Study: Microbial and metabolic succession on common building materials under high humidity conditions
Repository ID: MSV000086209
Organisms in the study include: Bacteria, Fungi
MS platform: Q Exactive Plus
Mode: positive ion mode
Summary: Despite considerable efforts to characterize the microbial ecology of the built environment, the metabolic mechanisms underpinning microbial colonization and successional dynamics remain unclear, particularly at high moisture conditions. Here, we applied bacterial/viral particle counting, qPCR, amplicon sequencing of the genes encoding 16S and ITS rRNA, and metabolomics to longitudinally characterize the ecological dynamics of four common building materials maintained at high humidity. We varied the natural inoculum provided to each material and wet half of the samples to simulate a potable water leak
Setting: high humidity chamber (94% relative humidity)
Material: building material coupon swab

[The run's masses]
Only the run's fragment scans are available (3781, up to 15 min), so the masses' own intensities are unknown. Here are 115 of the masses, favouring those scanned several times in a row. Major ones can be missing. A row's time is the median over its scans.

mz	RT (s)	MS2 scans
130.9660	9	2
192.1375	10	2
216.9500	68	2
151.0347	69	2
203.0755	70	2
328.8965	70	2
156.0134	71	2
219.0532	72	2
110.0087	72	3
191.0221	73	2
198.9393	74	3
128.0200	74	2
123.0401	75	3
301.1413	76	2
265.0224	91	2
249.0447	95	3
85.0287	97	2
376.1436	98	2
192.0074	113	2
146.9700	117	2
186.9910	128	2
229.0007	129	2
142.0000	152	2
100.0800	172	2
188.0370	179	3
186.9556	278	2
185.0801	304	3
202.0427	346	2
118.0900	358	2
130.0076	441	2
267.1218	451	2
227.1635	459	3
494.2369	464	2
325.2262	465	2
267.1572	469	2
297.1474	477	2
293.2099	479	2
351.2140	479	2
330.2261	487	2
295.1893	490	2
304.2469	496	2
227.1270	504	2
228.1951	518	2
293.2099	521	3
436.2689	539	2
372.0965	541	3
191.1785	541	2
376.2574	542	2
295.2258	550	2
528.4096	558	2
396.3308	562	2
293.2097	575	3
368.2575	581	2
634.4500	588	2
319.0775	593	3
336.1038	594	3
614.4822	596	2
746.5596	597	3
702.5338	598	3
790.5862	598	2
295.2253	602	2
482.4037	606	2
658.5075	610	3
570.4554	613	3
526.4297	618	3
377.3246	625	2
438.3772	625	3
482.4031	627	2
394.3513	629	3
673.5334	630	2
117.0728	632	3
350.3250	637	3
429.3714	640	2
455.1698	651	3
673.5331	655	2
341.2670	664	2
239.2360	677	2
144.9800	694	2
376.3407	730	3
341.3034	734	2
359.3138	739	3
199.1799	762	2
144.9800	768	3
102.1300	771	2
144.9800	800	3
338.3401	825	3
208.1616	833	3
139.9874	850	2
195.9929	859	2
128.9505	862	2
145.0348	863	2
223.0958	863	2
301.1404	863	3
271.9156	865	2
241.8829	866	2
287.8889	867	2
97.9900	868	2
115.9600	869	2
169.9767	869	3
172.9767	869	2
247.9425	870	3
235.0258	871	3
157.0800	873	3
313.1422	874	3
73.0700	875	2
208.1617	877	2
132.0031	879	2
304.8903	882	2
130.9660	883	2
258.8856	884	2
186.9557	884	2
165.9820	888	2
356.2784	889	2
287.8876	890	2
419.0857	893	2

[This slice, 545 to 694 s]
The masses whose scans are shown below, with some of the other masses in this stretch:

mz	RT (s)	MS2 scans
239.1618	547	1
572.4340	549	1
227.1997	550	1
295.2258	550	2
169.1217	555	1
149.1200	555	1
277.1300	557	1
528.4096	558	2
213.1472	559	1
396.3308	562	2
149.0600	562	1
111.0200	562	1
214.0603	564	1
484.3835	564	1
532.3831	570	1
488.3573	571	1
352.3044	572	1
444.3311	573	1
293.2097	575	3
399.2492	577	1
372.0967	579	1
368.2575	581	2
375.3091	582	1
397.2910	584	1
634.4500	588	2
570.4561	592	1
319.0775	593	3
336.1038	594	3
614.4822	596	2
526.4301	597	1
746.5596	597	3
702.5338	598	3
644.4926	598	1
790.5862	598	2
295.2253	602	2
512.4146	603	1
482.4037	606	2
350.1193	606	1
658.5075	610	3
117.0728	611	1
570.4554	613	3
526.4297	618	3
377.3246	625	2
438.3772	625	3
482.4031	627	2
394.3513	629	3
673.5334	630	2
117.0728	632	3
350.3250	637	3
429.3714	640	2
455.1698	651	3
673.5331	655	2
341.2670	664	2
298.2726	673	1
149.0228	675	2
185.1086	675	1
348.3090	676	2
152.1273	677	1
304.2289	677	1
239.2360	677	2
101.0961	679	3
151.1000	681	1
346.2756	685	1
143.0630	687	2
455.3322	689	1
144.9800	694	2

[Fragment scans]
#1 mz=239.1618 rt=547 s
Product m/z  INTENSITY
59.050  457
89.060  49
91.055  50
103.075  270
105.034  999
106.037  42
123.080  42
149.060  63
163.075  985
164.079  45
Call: Tentative composition C14H23O3+. This scan alone may not settle the call. Estimated probability 0.78.
Peak assignments:
59.050 = C3H7O+ (C11H16O2 lost)
91.055 = C7H7+ (C7H16O3 lost)
103.075 = C5H11O2+ (C9H12O lost)
105.034 = C7H5O+
123.080 = C8H11O+ (C6H12O2 lost)

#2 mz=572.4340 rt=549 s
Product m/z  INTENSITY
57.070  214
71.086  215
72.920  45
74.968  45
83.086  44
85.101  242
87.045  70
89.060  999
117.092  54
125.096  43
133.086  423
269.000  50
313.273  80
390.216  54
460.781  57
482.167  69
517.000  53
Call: Tentatively CCCCCCCCCCOCCOCCOCCOCCOCCOCCOCCOCCOCCO or a related isomer (C28H58O10, [M+NH4]+). Estimated probability 0.51.
Peak assignments:
57.070 = C4H9+
71.086 = C5H11+
83.086 = C6H11+
85.101 = C6H13+
87.045 = C4H7O2+
89.060 = C4H9O2+
117.092 = C6H13O2+
125.096 = C8H13O+
133.086 = C6H13O3+
313.273 = C19H37O3+

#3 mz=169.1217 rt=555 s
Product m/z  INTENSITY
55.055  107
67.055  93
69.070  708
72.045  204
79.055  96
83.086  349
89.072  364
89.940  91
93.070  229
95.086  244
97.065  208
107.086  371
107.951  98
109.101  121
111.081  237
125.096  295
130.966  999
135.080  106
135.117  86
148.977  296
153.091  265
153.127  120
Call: Ion C10H17O2+, likely [M+H]+ of C10H16O2; structure open. Estimated probability 0.73.
Peak assignments:
55.055 = C4H7+ (C6H10O2 lost)
67.055 = C5H7+ (C5H10O2 lost)
69.070 = C5H9+ (C5H8O2 lost)
79.055 = C6H7+ (C4H10O2 lost)
83.086 = C6H11+ (C4H6O2 lost)
93.070 = C7H9+ (C3H8O2 lost)
95.086 = C7H11+ (C3H6O2 lost)
97.065 = C6H9O+ (C4H8O lost)
107.086 = C8H11+ (C2H6O2 lost)
109.101 = C8H13+ (C2H4O2 lost)
111.081 = C7H11O+ (C3H6O lost)
125.096 = C8H13O+ (C2H4O lost)
135.080 = C9H11O+
153.091 = C9H13O2+ (CH4 lost)

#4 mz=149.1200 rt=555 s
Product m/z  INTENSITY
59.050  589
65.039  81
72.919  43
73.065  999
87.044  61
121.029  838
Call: No formula scored well. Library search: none.

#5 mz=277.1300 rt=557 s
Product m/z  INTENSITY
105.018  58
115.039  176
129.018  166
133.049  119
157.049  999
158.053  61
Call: By mass alone: 115.039 C5H7O3+, 105.018 C3H5O4+. No formula scored well. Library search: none.

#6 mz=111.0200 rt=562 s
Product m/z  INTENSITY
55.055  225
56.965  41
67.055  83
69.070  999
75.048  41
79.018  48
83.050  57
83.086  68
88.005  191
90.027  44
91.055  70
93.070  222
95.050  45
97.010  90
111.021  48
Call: Tentative composition C4H8KO+. This ion alone may not settle the call.

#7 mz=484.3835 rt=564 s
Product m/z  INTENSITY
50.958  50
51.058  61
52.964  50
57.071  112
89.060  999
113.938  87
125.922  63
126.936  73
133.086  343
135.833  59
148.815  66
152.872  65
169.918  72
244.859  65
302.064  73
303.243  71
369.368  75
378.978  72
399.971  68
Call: Tentatively CCCCCCCCCCOCCOCCOCCOCCOCCOCCOCCO or a related isomer (C24H50O8, [M+NH4]+). Estimated probability 0.64. Class: Organooxygen compounds. This scan alone may not settle the call.
Peak assignments:
57.071 = C4H9+
89.060 = C4H9O2+
133.086 = C6H13O3+

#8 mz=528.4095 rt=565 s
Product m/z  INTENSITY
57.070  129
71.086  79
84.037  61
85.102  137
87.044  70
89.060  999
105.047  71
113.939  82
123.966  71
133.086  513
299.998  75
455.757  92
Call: Tentatively CCCCCCCCCCOCCOCCOCCOCCOCCOCCOCCOCCO or a related isomer (C26H54O9, [M+NH4]+). Estimated probability 0.68.
Peak assignments:
57.070 = C4H9+
71.086 = C5H11+
85.102 = C6H13+
87.044 = C4H7O2+
89.060 = C4H9O2+
133.086 = C6H13O3+

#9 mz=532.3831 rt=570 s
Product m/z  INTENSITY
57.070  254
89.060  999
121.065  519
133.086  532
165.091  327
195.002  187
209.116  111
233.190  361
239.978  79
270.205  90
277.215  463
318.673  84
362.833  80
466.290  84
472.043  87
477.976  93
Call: [M+NH4]+ of C28H50O8, probably CC(C)(C)CC(C)(C)c1ccc(OCCOCCOCCOCCOCCOCCOCCO)cc1. Estimated probability 0.76.
Possible structures for C28H50O8 [M+NH4]+ (probability):
CC(C)(C)CC(C)(C)c1ccc(OCCOCCOCCOCCOCCOCCOCCO)cc1 (76%)
none of these (24%)
Peak assignments:
57.070 = C4H9+ (piece *C(C)(C)C)
121.065 = C8H9O+
165.091 = C10H13O2+
233.190 = C16H25O+ (piece *CCOc1ccc(C(C)(C)CC(C)(C)C)cc1)
270.205 = C15H28NO3+
277.215 = C18H29O2+ (piece *CCOCCOc1ccc(C(C)(C)CC(C)(C)C)cc1)

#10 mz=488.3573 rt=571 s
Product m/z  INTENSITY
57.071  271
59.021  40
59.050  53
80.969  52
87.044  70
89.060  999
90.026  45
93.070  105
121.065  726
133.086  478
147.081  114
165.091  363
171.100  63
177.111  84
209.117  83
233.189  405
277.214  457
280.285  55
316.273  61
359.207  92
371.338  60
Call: [M+NH4]+ of C26H46O7, probably CC(C)(C)CC(C)(C)c1ccc(OCCOCCOCCOCCOCCOCCO)cc1. Estimated probability 0.76. Class: Benzene and substituted derivatives.
Possible structures for C26H46O7 [M+NH4]+ (probability):
CC(C)(C)CC(C)(C)c1ccc(OCCOCCOCCOCCOCCOCCO)cc1 (76%)
none of these (24%)
Peak assignments:
57.071 = C4H9+ (piece *C(C)(C)C)
59.050 = C3H7O+
87.044 = C4H7O2+
93.070 = C7H9+
121.065 = C8H9O+
147.081 = C10H11O+
165.091 = C10H13O2+
209.117 = C12H17O3+
233.189 = C16H25O+ (piece *CCOc1ccc(C(C)(C)CC(C)(C)C)cc1)
359.207 = C18H31O7+ (piece *c1ccc(OCCOCCOCCOCCOCCOCCO)cc1)

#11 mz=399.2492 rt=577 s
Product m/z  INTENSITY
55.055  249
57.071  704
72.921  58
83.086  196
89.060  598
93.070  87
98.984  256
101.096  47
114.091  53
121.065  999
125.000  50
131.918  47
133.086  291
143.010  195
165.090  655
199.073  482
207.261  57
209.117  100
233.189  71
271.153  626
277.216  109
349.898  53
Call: [M+H]+ of C18H39O7P; probably Tri(butoxyethyl)phosphate, CCCCOCCOP(=O)(OCCOCCCC)OCCOCCCC or a near isomer. Estimated probability 0.87.
Possible structures for C18H39O7P [M+H]+ (probability):
Tri(butoxyethyl)phosphate, CCCCOCCOP(=O)(OCCOCCCC)OCCOCCCC (50%)
tris(2-butan-2-yloxyethyl) phosphate, CCC(C)OCCOP(=O)(OCCOC(C)CC)OCCOC(C)CC (3%)
none of these (47%)
Peak assignments:
55.055 = C4H7+
57.071 = C4H9+
83.086 = C6H11+
89.060 = C4H9O2+
93.070 = C7H9+
98.984 = H4O4P+
101.096 = C6H13O+
121.065 = C8H9O+
125.000 = C2H6O4P+
133.086 = C6H13O3+
143.010 = C2H8O5P+
165.090 = C10H13O2+
199.073 = C6H16O5P+
209.117 = C12H17O3+
233.189 = C16H25O+

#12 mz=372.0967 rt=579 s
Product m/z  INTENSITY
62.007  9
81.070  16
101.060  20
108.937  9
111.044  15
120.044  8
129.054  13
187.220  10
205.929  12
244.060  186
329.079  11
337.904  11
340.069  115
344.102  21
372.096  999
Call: Ion C21H14N3O4+, likely [M+H]+ of C21H13N3O4; structure open. Estimated probability 0.74.
Peak assignments:
120.044 = C7H6NO+
244.060 = C13H10NO4+ (C8H4N2 lost)
344.102 = C20H14N3O3+ (CO lost)
372.096 = precursor

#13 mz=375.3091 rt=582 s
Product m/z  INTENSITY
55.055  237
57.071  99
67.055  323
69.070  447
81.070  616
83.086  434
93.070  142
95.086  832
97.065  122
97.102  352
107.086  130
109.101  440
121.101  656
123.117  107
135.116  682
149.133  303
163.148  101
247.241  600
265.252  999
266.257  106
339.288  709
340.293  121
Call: Probably MG 18:0;O, C21H42O5, as [M+H]+. Estimated probability 0.87.
Peak assignments:
55.055 = C4H7+
57.071 = C4H9+
67.055 = C5H7+
69.070 = C5H9+
81.070 = C6H9+
83.086 = C6H11+
93.070 = C7H9+
95.086 = C7H11+
97.065 = C6H9O+
97.102 = C7H13+
107.086 = C8H11+
109.101 = C8H13+
121.101 = C9H13+
123.117 = C9H15+
135.116 = C10H15+
149.133 = C11H17+
163.148 = C12H19+
247.241 = C18H31+
265.252 = C18H33O+
339.288 = C21H39O3+ (2 H2O lost)

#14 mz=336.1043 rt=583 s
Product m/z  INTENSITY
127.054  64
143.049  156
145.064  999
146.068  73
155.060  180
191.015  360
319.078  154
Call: Tentative composition C20H18NO2S+. Estimated probability 0.61.
Possible structures for C20H14O2S [M+NH4]+ (probability):
1-naphthalen-1-ylsulfonylnaphthalene, O=S(=O)(c1cccc2ccccc12)c1cccc2ccccc12 (21%)
2-naphthalen-2-ylsulfonylnaphthalene, O=S(=O)(c1ccc2ccccc2c1)c1ccc2ccccc2c1 (11%)
2-naphthalen-1-ylsulfonylnaphthalene, O=S(=O)(c1ccc2ccccc2c1)c1cccc2ccccc12 (6%)
none of these (62%)
Peak assignments:
127.054 = C10H7+
143.049 = C10H7O+ (C10H11NOS lost)
145.064 = C10H9O+ (C10H9NOS lost)
191.015 = C10H7O2S+ (C10H11N lost)
319.078 = C20H15O2S+ (NH3 lost)

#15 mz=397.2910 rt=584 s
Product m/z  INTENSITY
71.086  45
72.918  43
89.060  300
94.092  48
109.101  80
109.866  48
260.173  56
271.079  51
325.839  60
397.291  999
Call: Comes out with scan 13, and together they fit one molecule, C21H42O5, as [M+H]+ there and [M+Na]+ here. Probably MG 18:0;O, C21H42O5, as [M+Na]+. This ion alone may not settle the call. Estimated probability 0.81.
Peak assignments:
71.086 = C5H11+
109.101 = C8H13+
397.291 = precursor

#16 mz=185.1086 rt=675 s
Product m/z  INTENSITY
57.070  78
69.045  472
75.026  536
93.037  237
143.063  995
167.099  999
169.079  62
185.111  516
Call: Neutral losses: H2O to 167.099, C3H6 to 143.063. By mass alone: 57.070 C4H9+. No formula scored well. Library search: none.

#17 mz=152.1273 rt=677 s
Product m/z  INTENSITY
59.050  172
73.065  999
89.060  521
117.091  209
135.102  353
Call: [M+NH4]+ of C6H14O3, probably 2-(2-Ethoxyethoxy)ethanol, CCOCCOCCO. Estimated probability 0.81.
Possible structures for C6H14O3 [M+NH4]+ (probability):
2-(2-Ethoxyethoxy)ethanol, CCOCCOCCO (81%)
none of these (19%)
Peak assignments:
59.050 = C3H7O+
73.065 = C4H9O+ (piece *CCOCC)
89.060 = C4H9O2+
117.091 = C6H13O2+ (H2O + NH3 lost)
135.102 = C6H15O3+ (NH3 lost)

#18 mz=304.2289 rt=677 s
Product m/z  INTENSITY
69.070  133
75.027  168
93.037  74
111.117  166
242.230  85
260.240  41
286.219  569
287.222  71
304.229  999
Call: Neutral losses: H2O to 286.219. Ranked ion formulas (unconfirmed): C16H34NO2S+, score 0.51. Top candidate: [M+H]+ of C16H33NO2S. Assuming C16H34NO2S+: peaks explained: 286.219 C16H32NOS+, 260.240 C15H34NS+, 111.117 C8H15+, 93.037 C3H9OS+, 75.027 C3H7S+, 69.070 C5H9+. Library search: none.

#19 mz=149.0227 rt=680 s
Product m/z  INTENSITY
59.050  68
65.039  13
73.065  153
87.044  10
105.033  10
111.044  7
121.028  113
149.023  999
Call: Ion formula C8H5O3+; adduct and structure open. Possibly formed in the source.

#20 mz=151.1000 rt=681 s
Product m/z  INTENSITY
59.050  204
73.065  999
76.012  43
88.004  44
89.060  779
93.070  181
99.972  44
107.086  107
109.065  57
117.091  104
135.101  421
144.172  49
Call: By mass alone: 109.065 C7H9O+, 107.086 C8H11+, 93.070 C7H9+. No formula scored well. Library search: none.

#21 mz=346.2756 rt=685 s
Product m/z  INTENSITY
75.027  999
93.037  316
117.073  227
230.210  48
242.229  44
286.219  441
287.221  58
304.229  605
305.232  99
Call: Neutral losses: C3H6 to 304.229. Ranked ion formulas (unconfirmed): C19H40NO2S+, score 0.12. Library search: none.

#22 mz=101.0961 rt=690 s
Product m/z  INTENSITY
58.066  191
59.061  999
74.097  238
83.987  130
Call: Tentative composition C6H13O+. This scan alone may not settle the call. Much of the strong signal is not assigned to this ion.

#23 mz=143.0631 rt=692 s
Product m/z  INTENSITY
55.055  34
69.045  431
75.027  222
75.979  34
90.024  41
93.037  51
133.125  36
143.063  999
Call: Tentative composition C6H11N2S+. Estimated probability 0.54.
Possible structures for C6H10N2S [M+H]+ (probability):
3-imidazol-1-ylpropane-1-thiol, SCCCn1ccnc1 (39%)
none of these (61%)
Peak assignments:
55.055 = C4H7+ (C2H4N2S lost)
69.045 = C3H5N2+ (C3H6S lost)
75.027 = C3H7S+ (C3H4N2 lost)
143.063 = precursor

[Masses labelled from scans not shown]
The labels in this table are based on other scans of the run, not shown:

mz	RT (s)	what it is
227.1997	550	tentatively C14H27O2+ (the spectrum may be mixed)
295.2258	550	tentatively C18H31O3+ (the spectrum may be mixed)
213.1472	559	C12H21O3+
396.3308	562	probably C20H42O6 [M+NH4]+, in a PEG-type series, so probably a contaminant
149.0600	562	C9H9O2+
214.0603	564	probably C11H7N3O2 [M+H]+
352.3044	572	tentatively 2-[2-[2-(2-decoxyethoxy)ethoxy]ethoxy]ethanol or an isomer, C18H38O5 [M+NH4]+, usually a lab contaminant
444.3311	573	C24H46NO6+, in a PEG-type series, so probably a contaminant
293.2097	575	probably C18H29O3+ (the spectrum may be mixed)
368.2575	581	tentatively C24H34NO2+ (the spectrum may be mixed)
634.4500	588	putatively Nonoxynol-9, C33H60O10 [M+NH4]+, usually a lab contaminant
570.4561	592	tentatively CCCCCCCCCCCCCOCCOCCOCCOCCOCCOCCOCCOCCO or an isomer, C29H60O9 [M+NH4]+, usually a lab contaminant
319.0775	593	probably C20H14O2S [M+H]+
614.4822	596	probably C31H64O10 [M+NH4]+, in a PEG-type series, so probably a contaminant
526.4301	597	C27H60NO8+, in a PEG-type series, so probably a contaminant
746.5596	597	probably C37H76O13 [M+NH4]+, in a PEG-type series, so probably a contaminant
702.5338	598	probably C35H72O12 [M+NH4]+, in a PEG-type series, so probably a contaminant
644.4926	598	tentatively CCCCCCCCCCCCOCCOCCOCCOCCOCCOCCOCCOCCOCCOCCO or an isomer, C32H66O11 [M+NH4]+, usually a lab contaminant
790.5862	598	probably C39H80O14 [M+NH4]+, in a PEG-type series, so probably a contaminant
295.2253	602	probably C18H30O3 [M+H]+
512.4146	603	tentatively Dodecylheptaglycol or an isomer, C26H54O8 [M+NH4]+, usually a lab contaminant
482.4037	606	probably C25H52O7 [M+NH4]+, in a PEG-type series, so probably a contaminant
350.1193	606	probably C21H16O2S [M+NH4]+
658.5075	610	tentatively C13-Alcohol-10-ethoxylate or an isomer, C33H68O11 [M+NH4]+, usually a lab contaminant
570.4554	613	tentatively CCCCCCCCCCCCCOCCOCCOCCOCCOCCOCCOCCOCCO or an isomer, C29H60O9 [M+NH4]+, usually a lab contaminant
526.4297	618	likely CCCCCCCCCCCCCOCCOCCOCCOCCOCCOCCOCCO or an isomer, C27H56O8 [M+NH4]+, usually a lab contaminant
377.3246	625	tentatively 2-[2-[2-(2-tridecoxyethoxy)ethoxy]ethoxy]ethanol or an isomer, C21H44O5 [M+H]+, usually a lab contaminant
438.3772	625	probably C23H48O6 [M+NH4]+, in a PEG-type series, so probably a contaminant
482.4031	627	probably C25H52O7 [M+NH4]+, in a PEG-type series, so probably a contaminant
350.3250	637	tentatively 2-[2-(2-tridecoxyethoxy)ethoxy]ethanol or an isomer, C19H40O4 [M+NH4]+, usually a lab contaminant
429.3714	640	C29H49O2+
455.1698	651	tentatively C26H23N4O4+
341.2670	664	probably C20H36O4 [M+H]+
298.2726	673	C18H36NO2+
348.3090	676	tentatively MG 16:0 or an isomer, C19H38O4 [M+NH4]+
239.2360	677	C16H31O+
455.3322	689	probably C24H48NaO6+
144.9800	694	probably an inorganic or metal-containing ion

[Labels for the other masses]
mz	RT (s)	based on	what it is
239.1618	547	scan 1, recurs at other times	tentatively C14H23O3+ (perhaps background, or a peak's tail)
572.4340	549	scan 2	tentatively CCCCCCCCCCOCCOCCOCCOCCOCCOCCOCCOCCOCCO or an isomer, C28H58O10 [M+NH4]+, usually a lab contaminant
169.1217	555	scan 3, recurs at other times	probably C10H16O2 [M+H]+ (perhaps background, or a peak's tail)
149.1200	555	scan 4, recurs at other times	unknown (perhaps background, or a peak's tail)
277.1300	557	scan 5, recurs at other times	unknown (perhaps background, or a peak's tail)
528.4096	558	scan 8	tentatively CCCCCCCCCCOCCOCCOCCOCCOCCOCCOCCOCCO or an isomer, C26H54O9 [M+NH4]+, usually a lab contaminant
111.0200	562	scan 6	tentatively C4H8KO+
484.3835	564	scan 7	tentatively CCCCCCCCCCOCCOCCOCCOCCOCCOCCOCCO or an isomer, C24H50O8 [M+NH4]+, usually a lab contaminant
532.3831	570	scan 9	likely CC(C)(C)CC(C)(C)c1ccc(OCCOCCOCCOCCOCCOCCOCCO)cc1, C28H50O8 [M+NH4]+, usually a lab contaminant
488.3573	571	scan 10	likely CC(C)(C)CC(C)(C)c1ccc(OCCOCCOCCOCCOCCOCCO)cc1, C26H46O7 [M+NH4]+, usually a lab contaminant
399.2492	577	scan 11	likely Tri(butoxyethyl)phosphate or an isomer, C18H39O7P [M+H]+, usually a lab contaminant
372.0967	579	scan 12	probably C21H13N3O4 [M+H]+
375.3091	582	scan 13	likely MG 18:0;O, C21H42O5 [M+H]+
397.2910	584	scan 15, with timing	probably [M+Na]+ of the molecule that gives 375.3091 (likely MG 18:0;O)
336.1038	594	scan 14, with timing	probably [M+NH4]+ of the molecule that gives 319.0775 (C20H14O2S)
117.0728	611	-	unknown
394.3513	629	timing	probably [M+NH4]+ of the molecule that gives 377.3246 (C21H44O5), usually a lab contaminant
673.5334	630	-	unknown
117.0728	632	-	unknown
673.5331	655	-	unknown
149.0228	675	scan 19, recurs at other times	probably C8H5O3+ (perhaps background, or a peak's tail)
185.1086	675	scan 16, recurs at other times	unknown (perhaps background, or a peak's tail)
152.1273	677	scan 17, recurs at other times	likely 2-(2-Ethoxyethoxy)ethanol, C6H14O3 [M+NH4]+, usually a lab contaminant (perhaps background, or a peak's tail)
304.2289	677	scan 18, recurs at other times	unknown (perhaps background, or a peak's tail)
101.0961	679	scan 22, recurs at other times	tentatively C6H13O+ (the spectrum may be mixed) (perhaps background, or a peak's tail)
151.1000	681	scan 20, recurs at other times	unknown (perhaps background, or a peak's tail)
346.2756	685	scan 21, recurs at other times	unknown (perhaps background, or a peak's tail)
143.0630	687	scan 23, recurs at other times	tentatively C6H11N2S+ (perhaps background, or a peak's tail)

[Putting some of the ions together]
- At 582 s, 2 masses probably come from one molecule, likely MG 18:0;O (C21H42O5): 375.3091 [M+H]+ and 397.2910 [M+Na]+.
- At 593 s, 2 masses probably come from one molecule, C20H14O2S: 319.0775 [M+H]+ and 336.1038 [M+NH4]+.
- At 625 s, 2 masses probably come from one molecule, tentatively 2-[2-[2-(2-tridecoxyethoxy)ethoxy]ethoxy]ethanol or an isomer (C21H44O5), usually a lab contaminant: 377.3246 [M+H]+ and 394.3513 [M+NH4]+.